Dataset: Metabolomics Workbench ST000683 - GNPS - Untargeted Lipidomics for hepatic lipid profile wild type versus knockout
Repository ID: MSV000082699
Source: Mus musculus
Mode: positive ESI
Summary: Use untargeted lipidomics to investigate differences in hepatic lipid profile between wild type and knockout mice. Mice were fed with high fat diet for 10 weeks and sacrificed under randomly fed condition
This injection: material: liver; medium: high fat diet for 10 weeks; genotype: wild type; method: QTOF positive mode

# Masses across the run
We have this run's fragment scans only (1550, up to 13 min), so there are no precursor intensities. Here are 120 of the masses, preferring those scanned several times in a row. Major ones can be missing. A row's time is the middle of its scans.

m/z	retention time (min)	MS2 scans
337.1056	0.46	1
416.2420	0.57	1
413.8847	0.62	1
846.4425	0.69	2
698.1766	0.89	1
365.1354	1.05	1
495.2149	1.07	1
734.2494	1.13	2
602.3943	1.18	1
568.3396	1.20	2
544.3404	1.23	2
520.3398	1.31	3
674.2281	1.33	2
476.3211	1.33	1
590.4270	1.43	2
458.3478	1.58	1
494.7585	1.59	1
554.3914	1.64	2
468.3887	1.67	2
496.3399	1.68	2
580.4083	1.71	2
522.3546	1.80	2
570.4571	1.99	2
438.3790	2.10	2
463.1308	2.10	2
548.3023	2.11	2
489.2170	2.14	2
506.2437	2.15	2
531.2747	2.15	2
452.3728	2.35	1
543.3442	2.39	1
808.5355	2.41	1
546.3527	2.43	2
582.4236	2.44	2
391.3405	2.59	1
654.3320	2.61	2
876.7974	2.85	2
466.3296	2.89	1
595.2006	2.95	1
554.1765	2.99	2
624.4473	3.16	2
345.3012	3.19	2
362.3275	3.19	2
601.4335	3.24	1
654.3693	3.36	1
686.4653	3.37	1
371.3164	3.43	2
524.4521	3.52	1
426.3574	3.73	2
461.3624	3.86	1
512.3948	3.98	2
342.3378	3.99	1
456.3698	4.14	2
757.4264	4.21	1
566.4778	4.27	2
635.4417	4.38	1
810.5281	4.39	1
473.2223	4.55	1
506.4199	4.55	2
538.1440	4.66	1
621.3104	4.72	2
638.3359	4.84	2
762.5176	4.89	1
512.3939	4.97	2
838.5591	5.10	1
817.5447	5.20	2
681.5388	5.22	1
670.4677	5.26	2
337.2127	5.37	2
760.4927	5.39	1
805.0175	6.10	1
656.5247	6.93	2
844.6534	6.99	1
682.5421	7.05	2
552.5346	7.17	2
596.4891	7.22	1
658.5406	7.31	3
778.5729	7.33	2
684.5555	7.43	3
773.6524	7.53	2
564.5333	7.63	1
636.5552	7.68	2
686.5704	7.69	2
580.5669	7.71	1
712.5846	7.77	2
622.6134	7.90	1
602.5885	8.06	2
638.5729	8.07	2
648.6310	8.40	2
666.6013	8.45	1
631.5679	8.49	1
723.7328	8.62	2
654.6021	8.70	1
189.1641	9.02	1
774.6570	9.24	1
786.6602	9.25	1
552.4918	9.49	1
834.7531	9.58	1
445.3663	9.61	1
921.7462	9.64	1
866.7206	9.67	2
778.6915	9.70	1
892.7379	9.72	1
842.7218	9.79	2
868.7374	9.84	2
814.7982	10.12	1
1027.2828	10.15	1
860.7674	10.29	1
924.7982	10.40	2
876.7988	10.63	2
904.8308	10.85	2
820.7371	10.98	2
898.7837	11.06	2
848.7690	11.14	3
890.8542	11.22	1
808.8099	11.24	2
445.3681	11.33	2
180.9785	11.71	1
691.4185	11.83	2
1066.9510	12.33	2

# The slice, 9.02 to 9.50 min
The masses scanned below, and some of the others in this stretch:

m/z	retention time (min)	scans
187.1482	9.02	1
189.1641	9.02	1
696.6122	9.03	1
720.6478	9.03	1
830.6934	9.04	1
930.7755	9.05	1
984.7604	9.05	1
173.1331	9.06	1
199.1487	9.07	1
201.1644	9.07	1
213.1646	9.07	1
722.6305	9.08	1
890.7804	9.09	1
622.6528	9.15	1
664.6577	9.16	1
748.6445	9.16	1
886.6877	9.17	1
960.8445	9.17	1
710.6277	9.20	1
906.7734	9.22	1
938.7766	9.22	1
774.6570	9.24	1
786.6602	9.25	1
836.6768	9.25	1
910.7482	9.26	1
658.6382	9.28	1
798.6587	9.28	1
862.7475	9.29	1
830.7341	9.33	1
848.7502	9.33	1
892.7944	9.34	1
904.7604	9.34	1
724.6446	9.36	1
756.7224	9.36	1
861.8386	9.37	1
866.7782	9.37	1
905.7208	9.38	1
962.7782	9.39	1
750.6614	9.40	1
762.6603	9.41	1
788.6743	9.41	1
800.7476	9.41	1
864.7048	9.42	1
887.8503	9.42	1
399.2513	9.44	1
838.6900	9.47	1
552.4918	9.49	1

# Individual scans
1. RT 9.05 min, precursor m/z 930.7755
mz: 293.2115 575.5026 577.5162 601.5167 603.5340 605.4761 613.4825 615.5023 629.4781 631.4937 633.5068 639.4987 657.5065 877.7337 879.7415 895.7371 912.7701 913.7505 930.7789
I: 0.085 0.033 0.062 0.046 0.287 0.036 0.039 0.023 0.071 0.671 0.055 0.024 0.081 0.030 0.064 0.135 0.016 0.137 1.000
Best ion formula, uncertain: C57H104NO8+.
Assigned peaks:
  930.7789 = C57H104NO8+ (precursor)
  913.7505 = C57H101O8+ loss of NH3
  895.7371 = C57H99O7+ loss of H2O + NH3
  877.7337 = C57H97O6+ loss of 2 H2O + NH3
  657.5065 = C41H69O6+
  633.5068 = C39H69O6+
  631.4937 = C39H67O6+
  629.4781 = C39H65O6+
  613.4825 = C39H65O5+
  605.4761 = C37H65O6+
  603.5340 = C39H71O4+
  601.5167 = C39H69O4+
  577.5162 = C37H69O4+
  575.5026 = C37H67O4+
  293.2115 = C18H29O3+

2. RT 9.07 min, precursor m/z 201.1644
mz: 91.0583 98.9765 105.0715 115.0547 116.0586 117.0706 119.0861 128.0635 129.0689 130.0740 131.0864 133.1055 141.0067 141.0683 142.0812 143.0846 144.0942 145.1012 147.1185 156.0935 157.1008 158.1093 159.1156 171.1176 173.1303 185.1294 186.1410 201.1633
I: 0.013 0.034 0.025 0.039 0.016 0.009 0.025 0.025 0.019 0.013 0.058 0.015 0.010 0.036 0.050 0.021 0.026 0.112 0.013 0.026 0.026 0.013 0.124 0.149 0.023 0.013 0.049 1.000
Ion formula C15H21+; adduct and structure open. (p = 1.00).
Assigned peaks:
  201.1633 = C15H21+ (precursor)
  186.1410 = C14H18+•
  171.1176 = C13H15+ loss of C2H6
  157.1008 = C12H13+ loss of C3H8
  145.1012 = C11H13+ loss of C4H8
  144.0942 = C11H12+•
  131.0864 = C10H11+ loss of C5H10
  129.0689 = C10H9+ loss of C5H12
  119.0861 = C9H11+ loss of C6H10
  117.0706 = C9H9+ loss of C6H12
  115.0547 = C9H7+ loss of C6H14

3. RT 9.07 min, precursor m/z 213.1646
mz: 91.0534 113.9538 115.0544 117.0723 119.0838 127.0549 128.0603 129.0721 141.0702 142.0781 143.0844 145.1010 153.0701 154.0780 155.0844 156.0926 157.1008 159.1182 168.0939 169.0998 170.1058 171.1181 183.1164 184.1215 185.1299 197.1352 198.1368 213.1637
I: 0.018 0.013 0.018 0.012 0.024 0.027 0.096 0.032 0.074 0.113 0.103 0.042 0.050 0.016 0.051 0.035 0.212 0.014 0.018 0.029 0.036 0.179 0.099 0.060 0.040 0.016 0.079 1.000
Ion formula C16H21+; adduct and structure open. (p = 1.00).
Assigned peaks:
  213.1637 = C16H21+ (precursor)
  183.1164 = C14H15+ loss of C2H6
  171.1181 = C13H15+ loss of C3H6
  157.1008 = C12H13+ loss of C4H8
  156.0926 = C12H12+•
  145.1010 = C11H13+ loss of C5H8
  142.0781 = C11H10+•
  141.0702 = C11H9+ loss of C5H12
  127.0549 = C10H7+ loss of C6H14
  115.0544 = C9H7+ loss of C7H14
  91.0534 = C7H7+ loss of C9H14

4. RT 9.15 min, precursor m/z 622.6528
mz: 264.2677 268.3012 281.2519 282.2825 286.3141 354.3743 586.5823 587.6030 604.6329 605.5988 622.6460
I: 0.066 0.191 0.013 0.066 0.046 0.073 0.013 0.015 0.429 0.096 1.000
Best ion formula, uncertain: C41H84NO2+. A better scan would help confirm this.

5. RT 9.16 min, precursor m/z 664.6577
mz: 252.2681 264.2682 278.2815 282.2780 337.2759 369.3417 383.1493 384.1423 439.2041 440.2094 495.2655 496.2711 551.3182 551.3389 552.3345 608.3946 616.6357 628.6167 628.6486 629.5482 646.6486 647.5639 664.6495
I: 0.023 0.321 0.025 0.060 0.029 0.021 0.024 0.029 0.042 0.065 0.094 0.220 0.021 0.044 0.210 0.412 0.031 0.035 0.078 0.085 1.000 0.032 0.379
Cer 18:1;O2/25:0, C43H85NO3, [M+H]+; ceramide by its class-specific fragments. Double-bond positions are not determined.
Assigned peaks:
  646.6486 = C43H84NO2+ loss of H2O
  282.2780 = C18H36NO+
  264.2682 = C18H34N+

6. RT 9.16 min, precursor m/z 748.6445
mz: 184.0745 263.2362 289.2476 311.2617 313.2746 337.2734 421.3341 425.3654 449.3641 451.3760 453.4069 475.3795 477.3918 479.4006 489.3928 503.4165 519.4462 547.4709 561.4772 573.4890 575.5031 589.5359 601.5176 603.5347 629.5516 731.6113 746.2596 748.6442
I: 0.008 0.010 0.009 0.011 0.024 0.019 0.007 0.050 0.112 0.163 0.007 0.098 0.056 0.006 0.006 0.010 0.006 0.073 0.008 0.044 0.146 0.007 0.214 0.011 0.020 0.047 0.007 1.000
Ion formula C46H86NO6+; adduct and structure open. (p = 0.94). Likely class: Glycerolipids.
Assigned peaks:
  748.6442 = C46H86NO6+ (precursor)
  629.5516 = C41H73O4+ loss of C5H13NO2
  603.5347 = C39H71O4+ loss of C7H15NO2
  601.5176 = C39H69O4+ loss of C7H17NO2
  575.5031 = C37H67O4+ loss of C9H19NO2
  573.4890 = C37H65O4+ loss of C9H21NO2
  547.4709 = C35H63O4+
  477.3918 = C30H53O4+
  475.3795 = C30H51O4+
  451.3760 = C28H51O4+
  449.3641 = C28H49O4+
  425.3654 = C26H49O4+
  337.2734 = C21H37O3+
  313.2746 = C19H37O3+
  263.2362 = C18H31O+

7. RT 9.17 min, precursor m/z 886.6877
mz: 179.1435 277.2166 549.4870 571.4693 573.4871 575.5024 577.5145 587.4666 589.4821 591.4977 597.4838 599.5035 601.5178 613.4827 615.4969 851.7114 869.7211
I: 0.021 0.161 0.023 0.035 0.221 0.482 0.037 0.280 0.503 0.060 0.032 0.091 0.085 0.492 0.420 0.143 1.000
Best ion formula, uncertain: C57H92NO6+. (p = 0.62).
Assigned peaks:
  615.4969 = C39H67O5+
  613.4827 = C39H65O5+
  601.5178 = C39H69O4+
  599.5035 = C39H67O4+
  591.4977 = C37H67O5+
  589.4821 = C37H65O5+
  587.4666 = C37H63O5+
  575.5024 = C37H67O4+
  573.4871 = C37H65O4+
  277.2166 = C18H29O2+

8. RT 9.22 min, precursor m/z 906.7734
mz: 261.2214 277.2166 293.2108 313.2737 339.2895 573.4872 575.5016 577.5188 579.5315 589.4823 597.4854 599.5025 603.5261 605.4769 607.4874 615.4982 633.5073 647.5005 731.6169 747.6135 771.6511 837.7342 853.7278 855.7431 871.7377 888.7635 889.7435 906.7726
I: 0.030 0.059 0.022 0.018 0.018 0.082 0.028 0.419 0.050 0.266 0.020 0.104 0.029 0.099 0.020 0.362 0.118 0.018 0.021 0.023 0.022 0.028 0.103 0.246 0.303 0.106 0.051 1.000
Ion formula C55H104NO8+; adduct and structure open. (p = 1.00).
Assigned peaks:
  906.7726 = C55H104NO8+ (precursor)
  888.7635 = C55H102NO7+ loss of H2O
  871.7377 = C55H99O7+ loss of H2O + NH3
  853.7278 = C55H97O6+ loss of 2 H2O + NH3
  747.6135 = C46H83O7+ loss of C9H21NO
  731.6169 = C46H83O6+ loss of C9H21NO2
  633.5073 = C39H69O6+
  605.4769 = C37H65O6+
  589.4823 = C37H65O5+
  579.5315 = C37H71O4+
  577.5188 = C37H69O4+
  575.5016 = C37H67O4+
  573.4872 = C37H65O4+
  339.2895 = C21H39O3+
  313.2737 = C19H37O3+
  293.2108 = C18H29O3+
  277.2166 = C18H29O2+
  261.2214 = C18H29O+

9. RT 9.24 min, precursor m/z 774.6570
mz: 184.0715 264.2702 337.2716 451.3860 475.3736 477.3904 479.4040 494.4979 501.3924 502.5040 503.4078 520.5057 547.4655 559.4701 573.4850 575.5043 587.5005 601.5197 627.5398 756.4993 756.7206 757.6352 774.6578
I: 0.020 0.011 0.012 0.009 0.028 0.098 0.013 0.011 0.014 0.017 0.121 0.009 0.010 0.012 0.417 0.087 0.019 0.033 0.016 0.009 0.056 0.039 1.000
Level 3: TG 45:4 | C48H84O6 | [M+NH4]+.
Assigned peaks:
  774.6578 = C48H88NO6+ (precursor)
  757.6352 = C48H85O6+ loss of NH3
  601.5197 = C39H69O4+ loss of C9H19NO2
  587.5005 = C38H67O4+ loss of C10H21NO2
  575.5043 = C37H67O4+ loss of C11H21NO2
  573.4850 = C37H65O4+
  503.4078 = C32H55O4+

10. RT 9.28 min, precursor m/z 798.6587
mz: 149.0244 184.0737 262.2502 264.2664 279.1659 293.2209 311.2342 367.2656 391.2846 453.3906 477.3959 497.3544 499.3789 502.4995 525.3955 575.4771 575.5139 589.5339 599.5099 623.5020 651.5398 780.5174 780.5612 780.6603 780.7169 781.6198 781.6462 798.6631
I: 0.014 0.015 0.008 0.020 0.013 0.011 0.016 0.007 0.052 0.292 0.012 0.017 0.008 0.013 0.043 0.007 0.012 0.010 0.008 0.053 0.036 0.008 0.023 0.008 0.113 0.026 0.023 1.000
Lipid: TG 47:6 (C50H84O6, [M+NH4]+).
Assigned peaks:
  798.6631 = C50H88NO6+ (precursor)
  651.5398 = C43H71O4+ loss of C7H17NO2
  623.5020 = C41H67O4+ loss of C9H21NO2
  525.3955 = C34H53O4+
  502.4995 = C34H64NO+
  477.3959 = C30H53O4+
  391.2846 = C24H39O4+
  149.0244 = C8H5O3+

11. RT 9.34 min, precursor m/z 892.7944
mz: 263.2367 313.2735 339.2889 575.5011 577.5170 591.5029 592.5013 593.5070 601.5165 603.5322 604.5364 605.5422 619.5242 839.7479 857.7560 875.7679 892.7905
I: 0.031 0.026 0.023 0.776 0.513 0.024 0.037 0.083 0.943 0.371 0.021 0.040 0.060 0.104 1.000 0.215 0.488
Ion C55H106NO7+, likely [M+NH4]+ of C55H102O7; structure open. (p = 0.99). Likely class: Glycerolipids.
Assigned peaks:
  892.7905 = C55H106NO7+ (precursor)
  875.7679 = C55H103O7+ loss of NH3
  857.7560 = C55H101O6+ loss of H2O + NH3
  839.7479 = C55H99O5+ loss of 2 H2O + NH3
  603.5322 = C39H71O4+
  577.5170 = C37H69O4+
  575.5011 = C37H67O4+

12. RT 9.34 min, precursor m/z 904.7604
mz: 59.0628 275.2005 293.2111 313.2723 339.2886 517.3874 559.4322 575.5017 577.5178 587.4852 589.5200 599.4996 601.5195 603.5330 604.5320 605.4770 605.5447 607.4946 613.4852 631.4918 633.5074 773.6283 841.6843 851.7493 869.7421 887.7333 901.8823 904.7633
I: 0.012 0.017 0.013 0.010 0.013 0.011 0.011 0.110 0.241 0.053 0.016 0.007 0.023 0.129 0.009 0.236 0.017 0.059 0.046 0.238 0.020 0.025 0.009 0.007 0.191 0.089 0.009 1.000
Ion formula C55H102NO8+; adduct and structure open. (p = 1.00). Likely class: Glycerolipids.
Assigned peaks:
  904.7633 = C55H102NO8+ (precursor)
  887.7333 = C55H99O8+ loss of NH3
  869.7421 = C55H99NO6+•
  773.6283 = C48H85O7+ loss of C7H17NO
  633.5074 = C39H69O6+
  631.4918 = C39H67O6+
  607.4946 = C37H67O6+
  605.4770 = C37H65O6+
  603.5330 = C39H71O4+
  601.5195 = C39H69O4+
  589.5200 = C38H69O4+
  587.4852 = C34H67O7+
  577.5178 = C37H69O4+
  575.5017 = C37H67O4+
  517.3874 = C32H53O5+
  339.2886 = C21H39O3+
  313.2723 = C19H37O3+
  293.2111 = C18H29O3+
  275.2005 = C18H27O2+

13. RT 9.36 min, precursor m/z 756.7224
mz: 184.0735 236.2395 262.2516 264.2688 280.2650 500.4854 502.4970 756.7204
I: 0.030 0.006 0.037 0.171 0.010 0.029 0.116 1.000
Best ion formula, uncertain: C50H94NO3+. Another ion of the same compound would help confirm this. (p = 0.57).
Assigned peaks:
  756.7204 = C50H94NO3+ (precursor)
  502.4970 = C34H64NO+
  500.4854 = C34H62NO+
  280.2650 = C18H34NO+
  264.2688 = C18H34N+
  262.2516 = C18H32N+

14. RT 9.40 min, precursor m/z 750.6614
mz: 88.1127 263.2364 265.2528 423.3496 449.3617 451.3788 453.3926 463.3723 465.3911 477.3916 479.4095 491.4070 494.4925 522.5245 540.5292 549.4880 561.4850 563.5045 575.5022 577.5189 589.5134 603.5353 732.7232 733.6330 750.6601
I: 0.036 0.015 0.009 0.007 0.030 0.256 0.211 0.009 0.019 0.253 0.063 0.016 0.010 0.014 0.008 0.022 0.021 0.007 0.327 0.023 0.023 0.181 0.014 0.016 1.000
Ion formula C46H88NO6+; adduct and structure open. (p = 0.96). Likely class: Glycerolipids.
Assigned peaks:
  750.6601 = C46H88NO6+ (precursor)
  733.6330 = C46H85O6+ loss of NH3
  603.5353 = C39H71O4+ loss of C7H17NO2
  577.5189 = C37H69O4+ loss of C9H19NO2
  575.5022 = C37H67O4+ loss of C9H21NO2
  561.4850 = C36H65O4+ loss of C10H23NO2
  549.4880 = C35H65O4+
  522.5245 = C34H68NO2+
  491.4070 = C31H55O4+
  479.4095 = C30H55O4+
  477.3916 = C30H53O4+
  453.3926 = C28H53O4+
  451.3788 = C28H51O4+
  449.3617 = C28H49O4+
  263.2364 = C18H31O+

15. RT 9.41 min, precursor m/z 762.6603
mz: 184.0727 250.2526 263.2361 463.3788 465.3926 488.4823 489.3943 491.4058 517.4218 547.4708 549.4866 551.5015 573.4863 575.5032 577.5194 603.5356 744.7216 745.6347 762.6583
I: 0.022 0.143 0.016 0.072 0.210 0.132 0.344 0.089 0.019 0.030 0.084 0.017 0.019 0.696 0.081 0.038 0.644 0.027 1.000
Ion formula C47H88NO6+; adduct and structure open. (p = 0.99). Likely class: Glycerolipids.
Assigned peaks:
  762.6583 = C47H88NO6+ (precursor)
  603.5356 = C39H71O4+ loss of C8H17NO2
  577.5194 = C37H69O4+ loss of C10H19NO2
  575.5032 = C37H67O4+ loss of C10H21NO2
  549.4866 = C35H65O4+
  547.4708 = C35H63O4+
  489.3943 = C31H53O4+
  488.4823 = C33H62NO+
  465.3926 = C29H53O4+
  463.3788 = C29H51O4+
  250.2526 = C17H32N+

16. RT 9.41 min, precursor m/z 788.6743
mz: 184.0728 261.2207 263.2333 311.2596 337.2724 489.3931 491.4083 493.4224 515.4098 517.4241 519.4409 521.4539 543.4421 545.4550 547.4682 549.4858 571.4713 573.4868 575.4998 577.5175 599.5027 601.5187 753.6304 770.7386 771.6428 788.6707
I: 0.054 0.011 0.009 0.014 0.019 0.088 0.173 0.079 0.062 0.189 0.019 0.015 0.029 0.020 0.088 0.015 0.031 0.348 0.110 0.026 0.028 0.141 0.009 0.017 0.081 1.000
The ion is best explained as C49H90NO6+.
Assigned peaks:
  788.6707 = C49H90NO6+ (precursor)
  601.5187 = C39H69O4+ loss of C10H21NO2
  599.5027 = C39H67O4+ loss of C10H23NO2
  577.5175 = C37H69O4+
  573.4868 = C37H65O4+
  571.4713 = C37H63O4+
  549.4858 = C35H65O4+
  545.4550 = C35H61O4+
  543.4421 = C35H59O4+
  521.4539 = C33H61O4+
  519.4409 = C33H59O4+
  517.4241 = C33H57O4+
  515.4098 = C33H55O4+
  493.4224 = C31H57O4+
  491.4083 = C31H55O4+
  489.3931 = C31H53O4+
  337.2724 = C21H37O3+

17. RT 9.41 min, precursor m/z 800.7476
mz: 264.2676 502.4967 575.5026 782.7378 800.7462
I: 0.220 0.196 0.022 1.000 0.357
Ion C52H98NO4+, likely [M+H]+ of C52H97NO4; structure open. (p = 0.90).
Ranked candidates for C52H97NO4 [M+H]+:
  CCCCCC=CCC=CCCCCCCCC(=O)OCC(NC(=O)CCCCCCCCCCCCCCC)C(O)C=CCCCCCCCCCCCCC (in silico) (18%)
  something else (82%)
Assigned peaks:
  800.7462 = C52H98NO4+ (precursor)
  782.7378 = C52H96NO3+ loss of H2O
  502.4967 = C34H64NO+
  264.2676 = C18H34N+

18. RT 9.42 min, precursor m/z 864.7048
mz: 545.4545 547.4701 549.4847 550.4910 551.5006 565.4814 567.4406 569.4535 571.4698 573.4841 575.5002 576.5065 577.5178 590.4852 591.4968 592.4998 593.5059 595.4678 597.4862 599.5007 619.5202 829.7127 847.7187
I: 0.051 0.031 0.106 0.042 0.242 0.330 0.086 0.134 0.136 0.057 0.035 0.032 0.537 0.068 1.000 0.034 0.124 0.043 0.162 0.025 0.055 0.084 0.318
Best ion formula, uncertain: C55H94NO6+.
Assigned peaks:
  597.4862 = C39H65O4+
  593.5059 = C36H67NO5+•
  591.4968 = C37H67O5+
  577.5178 = C37H69O4+
  571.4698 = C37H63O4+
  569.4535 = C37H61O4+
  567.4406 = C37H59O4+
  565.4814 = C35H65O5+
  551.5006 = C35H67O4+
  549.4847 = C35H65O4+
  545.4545 = C35H61O4+

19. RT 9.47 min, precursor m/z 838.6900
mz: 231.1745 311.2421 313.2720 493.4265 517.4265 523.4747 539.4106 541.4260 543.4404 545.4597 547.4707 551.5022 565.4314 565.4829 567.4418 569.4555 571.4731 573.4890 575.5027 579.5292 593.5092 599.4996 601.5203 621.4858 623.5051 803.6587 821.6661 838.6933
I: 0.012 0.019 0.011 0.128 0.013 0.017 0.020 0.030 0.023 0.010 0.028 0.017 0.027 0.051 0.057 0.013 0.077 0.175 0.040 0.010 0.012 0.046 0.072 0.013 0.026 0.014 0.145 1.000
Level 3: TG 50:7 | C53H88O6 | [M+NH4]+.
Assigned peaks:
  838.6933 = C53H92NO6+ (precursor)
  821.6661 = C53H89O6+ loss of NH3
  803.6587 = C53H87O5+ loss of H2O + NH3
  623.5051 = C41H67O4+
  621.4858 = C41H65O4+
  601.5203 = C39H69O4+
  575.5027 = C37H67O4+
  573.4890 = C37H65O4+
  571.4731 = C37H63O4+
  569.4555 = C37H61O4+
  567.4418 = C37H59O4+
  565.4829 = C35H65O5+
  565.4314 = C33H59NO6+•
  551.5022 = C35H67O4+
  547.4707 = C35H63O4+
  543.4404 = C35H59O4+
  541.4260 = C35H57O4+
  539.4106 = C35H55O4+
  523.4747 = C33H63O4+
  517.4265 = C33H57O4+
  493.4265 = C31H57O4+
  313.2720 = C19H37O3+
  231.1745 = C16H23O+

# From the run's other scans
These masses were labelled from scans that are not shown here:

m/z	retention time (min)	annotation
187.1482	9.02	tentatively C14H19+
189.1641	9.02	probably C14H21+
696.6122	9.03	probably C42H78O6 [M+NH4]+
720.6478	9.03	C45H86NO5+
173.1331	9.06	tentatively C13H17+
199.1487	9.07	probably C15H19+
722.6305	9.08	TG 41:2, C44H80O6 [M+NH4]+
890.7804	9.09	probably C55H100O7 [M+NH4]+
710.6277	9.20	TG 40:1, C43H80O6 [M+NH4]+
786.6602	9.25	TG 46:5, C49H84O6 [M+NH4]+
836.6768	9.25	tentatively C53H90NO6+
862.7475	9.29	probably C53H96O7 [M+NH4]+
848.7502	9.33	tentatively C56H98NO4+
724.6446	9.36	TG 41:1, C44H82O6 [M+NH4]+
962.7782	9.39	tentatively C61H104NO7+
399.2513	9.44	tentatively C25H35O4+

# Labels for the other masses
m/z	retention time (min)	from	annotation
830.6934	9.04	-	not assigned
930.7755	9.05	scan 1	tentatively C57H104NO8+
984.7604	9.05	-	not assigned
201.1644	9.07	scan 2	C15H21+
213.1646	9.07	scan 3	C16H21+
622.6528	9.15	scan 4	tentatively C41H84NO2+
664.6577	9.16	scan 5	Cer 18:1;O2/25:0, C43H85NO3 [M+H]+
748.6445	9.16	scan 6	C46H86NO6+
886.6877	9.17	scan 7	tentatively C57H92NO6+
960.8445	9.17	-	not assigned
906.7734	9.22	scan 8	C55H104NO8+
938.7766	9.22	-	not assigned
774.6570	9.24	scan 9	TG 45:4, C48H84O6 [M+NH4]+
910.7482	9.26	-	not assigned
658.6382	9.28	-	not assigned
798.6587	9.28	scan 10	TG 47:6, C50H84O6 [M+NH4]+
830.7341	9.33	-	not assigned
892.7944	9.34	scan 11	probably C55H102O7 [M+NH4]+
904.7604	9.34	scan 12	C55H102NO8+
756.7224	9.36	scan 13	tentatively C50H94NO3+
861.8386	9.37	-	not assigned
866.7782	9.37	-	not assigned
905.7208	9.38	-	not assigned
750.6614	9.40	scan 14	C46H88NO6+
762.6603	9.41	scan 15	C47H88NO6+
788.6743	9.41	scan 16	C49H90NO6+
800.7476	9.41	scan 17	probably C52H97NO4 [M+H]+
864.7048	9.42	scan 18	tentatively C55H94NO6+
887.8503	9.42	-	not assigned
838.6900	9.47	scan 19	TG 50:7, C53H88O6 [M+NH4]+
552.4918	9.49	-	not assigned